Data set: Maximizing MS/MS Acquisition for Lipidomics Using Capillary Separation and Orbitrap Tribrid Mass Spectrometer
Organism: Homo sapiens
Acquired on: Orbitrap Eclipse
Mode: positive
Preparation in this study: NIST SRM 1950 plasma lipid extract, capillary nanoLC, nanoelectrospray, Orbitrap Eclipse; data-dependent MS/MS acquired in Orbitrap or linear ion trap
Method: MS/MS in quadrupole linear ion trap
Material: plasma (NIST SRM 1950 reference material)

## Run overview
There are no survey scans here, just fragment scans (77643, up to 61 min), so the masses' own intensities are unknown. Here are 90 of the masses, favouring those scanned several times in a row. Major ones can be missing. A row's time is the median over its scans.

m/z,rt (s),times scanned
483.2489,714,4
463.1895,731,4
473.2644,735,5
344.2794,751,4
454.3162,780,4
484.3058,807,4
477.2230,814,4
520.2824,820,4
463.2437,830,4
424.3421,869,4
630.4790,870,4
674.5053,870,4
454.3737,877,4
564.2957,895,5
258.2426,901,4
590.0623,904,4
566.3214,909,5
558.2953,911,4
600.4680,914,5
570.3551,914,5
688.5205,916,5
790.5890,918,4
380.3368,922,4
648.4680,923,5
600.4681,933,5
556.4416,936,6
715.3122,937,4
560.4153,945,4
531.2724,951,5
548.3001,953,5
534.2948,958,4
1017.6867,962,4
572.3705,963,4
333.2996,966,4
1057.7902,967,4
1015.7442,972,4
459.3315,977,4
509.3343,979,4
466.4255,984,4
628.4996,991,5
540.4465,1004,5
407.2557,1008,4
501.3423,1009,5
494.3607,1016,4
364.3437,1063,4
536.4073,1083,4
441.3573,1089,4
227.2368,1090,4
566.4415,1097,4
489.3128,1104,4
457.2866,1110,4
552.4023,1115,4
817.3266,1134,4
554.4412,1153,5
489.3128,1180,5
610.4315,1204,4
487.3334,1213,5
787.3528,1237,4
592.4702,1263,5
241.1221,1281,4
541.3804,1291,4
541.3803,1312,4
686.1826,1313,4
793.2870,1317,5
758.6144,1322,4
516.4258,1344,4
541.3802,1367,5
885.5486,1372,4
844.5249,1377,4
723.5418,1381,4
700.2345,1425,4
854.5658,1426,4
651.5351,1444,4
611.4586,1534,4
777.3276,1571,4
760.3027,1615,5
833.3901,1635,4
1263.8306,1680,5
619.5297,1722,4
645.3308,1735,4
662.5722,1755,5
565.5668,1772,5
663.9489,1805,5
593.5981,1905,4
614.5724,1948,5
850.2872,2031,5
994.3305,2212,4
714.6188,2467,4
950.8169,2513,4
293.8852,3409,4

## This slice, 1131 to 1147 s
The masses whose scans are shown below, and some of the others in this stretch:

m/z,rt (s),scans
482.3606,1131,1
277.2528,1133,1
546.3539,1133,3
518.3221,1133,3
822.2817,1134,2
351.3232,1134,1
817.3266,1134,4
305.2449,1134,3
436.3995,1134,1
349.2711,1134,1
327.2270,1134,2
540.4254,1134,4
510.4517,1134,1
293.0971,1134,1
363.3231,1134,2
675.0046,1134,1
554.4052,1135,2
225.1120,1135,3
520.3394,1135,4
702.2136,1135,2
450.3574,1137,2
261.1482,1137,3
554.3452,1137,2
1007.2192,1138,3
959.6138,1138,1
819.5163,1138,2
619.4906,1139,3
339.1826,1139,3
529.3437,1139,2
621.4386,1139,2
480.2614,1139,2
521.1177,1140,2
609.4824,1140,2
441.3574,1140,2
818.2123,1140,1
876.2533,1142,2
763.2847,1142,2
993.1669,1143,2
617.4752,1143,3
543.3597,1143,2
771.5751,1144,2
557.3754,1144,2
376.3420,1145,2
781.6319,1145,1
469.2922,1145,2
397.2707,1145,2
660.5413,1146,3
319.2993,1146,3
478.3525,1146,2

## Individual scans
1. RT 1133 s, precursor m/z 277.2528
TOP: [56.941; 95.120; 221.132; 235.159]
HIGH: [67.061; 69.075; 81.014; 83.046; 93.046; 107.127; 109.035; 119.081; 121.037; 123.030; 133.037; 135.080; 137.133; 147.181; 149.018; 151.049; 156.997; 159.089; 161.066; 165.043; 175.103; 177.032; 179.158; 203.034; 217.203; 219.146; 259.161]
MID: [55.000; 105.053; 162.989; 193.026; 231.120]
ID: No confident formula. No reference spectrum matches.

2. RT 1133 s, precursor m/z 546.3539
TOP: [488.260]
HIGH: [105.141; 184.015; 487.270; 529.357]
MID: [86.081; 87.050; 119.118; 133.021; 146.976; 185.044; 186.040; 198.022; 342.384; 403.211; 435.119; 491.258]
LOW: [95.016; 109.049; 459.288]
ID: Composition C26H54NNaO7P+; not identified further. This scan alone may not settle the call. Some main peaks are unassigned, so the spectrum may be mixed.

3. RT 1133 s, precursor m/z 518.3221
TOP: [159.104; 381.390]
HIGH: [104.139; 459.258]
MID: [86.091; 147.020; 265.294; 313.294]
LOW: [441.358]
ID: Ion formula probably C24H50NNaO7P+. This scan alone may not settle the call. Some main peaks are unassigned, so the spectrum may be mixed.

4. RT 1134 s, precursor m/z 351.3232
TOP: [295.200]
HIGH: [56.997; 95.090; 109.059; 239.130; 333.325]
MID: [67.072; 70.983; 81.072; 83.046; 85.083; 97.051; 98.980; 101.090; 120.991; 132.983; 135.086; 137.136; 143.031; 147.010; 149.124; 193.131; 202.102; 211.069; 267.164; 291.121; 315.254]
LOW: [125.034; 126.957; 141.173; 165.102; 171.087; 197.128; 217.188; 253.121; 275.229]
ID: No confident formula. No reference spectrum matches.

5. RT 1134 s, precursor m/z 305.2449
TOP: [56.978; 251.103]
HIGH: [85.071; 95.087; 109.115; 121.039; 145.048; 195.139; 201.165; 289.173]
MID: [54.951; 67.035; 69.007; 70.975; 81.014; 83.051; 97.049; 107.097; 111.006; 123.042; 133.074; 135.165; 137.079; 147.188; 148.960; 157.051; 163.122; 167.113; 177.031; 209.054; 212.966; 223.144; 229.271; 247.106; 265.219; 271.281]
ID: Ion formula probably C18H34NaO2+. This ion alone may not settle the call. Some main peaks are unassigned, so the spectrum may be mixed.

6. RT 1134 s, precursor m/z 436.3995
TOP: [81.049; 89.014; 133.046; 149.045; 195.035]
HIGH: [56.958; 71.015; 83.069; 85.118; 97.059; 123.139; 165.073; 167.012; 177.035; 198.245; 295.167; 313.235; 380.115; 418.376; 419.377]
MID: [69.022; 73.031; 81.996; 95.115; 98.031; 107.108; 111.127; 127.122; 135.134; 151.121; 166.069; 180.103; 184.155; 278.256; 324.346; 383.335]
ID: No confident formula. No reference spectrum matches.

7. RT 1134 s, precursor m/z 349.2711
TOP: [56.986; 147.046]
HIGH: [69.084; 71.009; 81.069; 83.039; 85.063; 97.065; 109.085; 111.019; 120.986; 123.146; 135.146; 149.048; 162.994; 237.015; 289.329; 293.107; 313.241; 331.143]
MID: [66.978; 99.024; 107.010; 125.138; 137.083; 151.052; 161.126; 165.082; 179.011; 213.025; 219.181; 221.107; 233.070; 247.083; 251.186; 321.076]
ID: No confident formula. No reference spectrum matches.

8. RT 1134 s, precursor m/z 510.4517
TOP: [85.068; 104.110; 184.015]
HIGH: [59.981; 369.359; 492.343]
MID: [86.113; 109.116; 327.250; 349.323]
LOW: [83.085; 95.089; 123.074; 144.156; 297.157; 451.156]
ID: Ion formula probably C31H60NO4+.

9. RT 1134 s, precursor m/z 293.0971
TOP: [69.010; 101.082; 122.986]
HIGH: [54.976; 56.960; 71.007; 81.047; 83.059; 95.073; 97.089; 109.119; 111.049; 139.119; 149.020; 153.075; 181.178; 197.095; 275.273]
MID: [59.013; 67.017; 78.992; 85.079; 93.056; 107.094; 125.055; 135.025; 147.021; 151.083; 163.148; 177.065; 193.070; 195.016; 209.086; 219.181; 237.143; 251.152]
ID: No confident formula. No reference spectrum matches.

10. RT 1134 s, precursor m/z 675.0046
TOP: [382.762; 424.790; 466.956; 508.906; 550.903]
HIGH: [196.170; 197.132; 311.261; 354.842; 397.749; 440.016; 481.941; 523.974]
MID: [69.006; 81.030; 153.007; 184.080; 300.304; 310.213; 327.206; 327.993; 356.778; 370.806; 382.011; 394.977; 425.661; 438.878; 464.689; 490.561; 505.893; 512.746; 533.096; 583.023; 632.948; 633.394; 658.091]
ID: Reads as inorganic or metal-containing ion.

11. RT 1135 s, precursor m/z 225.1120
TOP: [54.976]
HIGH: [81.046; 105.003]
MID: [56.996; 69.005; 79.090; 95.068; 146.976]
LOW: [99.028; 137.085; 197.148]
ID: Ion formula probably C12H17O4+. This scan alone may not settle the call. Some main peaks are unassigned, so the spectrum may be mixed.

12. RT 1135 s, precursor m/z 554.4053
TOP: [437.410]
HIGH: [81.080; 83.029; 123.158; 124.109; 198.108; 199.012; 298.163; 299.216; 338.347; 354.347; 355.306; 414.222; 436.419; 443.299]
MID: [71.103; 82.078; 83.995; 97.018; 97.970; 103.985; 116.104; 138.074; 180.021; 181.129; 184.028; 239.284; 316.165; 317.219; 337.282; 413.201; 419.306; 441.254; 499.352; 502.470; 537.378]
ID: Ion formula probably C31H56NO7+. Some main peaks are unassigned, so the spectrum may be mixed.

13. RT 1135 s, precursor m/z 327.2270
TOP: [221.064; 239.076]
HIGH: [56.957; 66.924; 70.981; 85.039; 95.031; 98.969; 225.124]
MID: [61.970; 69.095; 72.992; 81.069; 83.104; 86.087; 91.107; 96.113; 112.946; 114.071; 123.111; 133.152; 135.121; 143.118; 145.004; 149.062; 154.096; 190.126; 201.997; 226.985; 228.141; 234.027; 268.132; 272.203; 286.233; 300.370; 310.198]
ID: No confident formula. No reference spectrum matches.

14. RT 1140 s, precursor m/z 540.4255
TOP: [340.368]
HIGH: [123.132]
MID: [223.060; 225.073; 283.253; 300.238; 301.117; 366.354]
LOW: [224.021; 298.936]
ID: Composition C31H58NO6+; not identified further. Likely class: Fatty Acyls. This scan alone may not settle the call.
Peak assignments: 223.060 C11H11O5+

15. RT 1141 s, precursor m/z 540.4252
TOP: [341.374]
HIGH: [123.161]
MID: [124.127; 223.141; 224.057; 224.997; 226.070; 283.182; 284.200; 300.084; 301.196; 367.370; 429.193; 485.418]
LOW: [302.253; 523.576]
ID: Composition C31H58NO6+; not identified further. This scan alone may not settle the call.

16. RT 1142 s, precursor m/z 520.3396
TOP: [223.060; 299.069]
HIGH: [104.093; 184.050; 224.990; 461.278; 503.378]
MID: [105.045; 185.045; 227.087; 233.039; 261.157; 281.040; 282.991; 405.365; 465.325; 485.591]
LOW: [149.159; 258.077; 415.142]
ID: Composition C26H51NO7P+; not identified further. This scan alone may not settle the call.

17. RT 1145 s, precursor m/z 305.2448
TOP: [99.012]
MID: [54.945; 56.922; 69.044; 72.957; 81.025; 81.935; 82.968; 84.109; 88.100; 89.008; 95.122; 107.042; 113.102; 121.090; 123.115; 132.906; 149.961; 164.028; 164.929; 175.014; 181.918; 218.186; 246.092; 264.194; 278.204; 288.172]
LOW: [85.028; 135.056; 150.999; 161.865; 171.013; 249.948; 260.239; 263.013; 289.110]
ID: Ion formula probably C18H34NaO2+. This ion alone may not settle the call. Some main peaks are unassigned, so the spectrum may be mixed.

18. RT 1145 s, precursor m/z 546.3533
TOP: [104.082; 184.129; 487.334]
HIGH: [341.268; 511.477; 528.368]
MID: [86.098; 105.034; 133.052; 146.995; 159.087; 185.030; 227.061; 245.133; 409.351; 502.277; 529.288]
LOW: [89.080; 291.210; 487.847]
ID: Ion formula probably C26H54NNaO7P+. This scan alone may not settle the call.

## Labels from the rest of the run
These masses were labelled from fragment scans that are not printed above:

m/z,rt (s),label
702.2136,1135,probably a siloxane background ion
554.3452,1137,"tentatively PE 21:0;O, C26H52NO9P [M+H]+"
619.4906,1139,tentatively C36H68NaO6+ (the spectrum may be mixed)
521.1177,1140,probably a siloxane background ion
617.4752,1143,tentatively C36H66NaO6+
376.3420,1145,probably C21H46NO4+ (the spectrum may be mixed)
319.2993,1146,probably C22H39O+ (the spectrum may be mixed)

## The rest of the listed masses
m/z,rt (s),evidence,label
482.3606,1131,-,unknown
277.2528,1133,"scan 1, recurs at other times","unknown (perhaps background, or a peak's tail)"
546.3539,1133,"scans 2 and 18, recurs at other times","probably C26H54NNaO7P+ (the spectrum may be mixed) (perhaps background, or a peak's tail)"
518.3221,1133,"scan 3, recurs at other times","tentatively C24H50NNaO7P+ (the spectrum may be mixed) (perhaps background, or a peak's tail)"
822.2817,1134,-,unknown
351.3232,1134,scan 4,unknown
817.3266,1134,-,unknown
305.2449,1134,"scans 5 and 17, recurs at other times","tentatively C18H34NaO2+ (the spectrum may be mixed) (perhaps background, or a peak's tail)"
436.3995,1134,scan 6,unknown
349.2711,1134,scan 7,unknown
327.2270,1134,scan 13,unknown
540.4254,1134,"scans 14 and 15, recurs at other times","probably C31H58NO6+ (perhaps background, or a peak's tail)"
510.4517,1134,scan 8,tentatively C31H60NO4+
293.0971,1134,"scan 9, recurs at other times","unknown (perhaps background, or a peak's tail)"
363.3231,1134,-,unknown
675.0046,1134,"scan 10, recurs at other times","probably an inorganic or metal-containing ion (perhaps background, or a peak's tail)"
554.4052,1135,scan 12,tentatively C31H56NO7+ (the spectrum may be mixed)
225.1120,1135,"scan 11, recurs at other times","tentatively C12H17O4+ (the spectrum may be mixed) (perhaps background, or a peak's tail)"
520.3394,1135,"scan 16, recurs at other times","probably C26H51NO7P+ (perhaps background, or a peak's tail)"
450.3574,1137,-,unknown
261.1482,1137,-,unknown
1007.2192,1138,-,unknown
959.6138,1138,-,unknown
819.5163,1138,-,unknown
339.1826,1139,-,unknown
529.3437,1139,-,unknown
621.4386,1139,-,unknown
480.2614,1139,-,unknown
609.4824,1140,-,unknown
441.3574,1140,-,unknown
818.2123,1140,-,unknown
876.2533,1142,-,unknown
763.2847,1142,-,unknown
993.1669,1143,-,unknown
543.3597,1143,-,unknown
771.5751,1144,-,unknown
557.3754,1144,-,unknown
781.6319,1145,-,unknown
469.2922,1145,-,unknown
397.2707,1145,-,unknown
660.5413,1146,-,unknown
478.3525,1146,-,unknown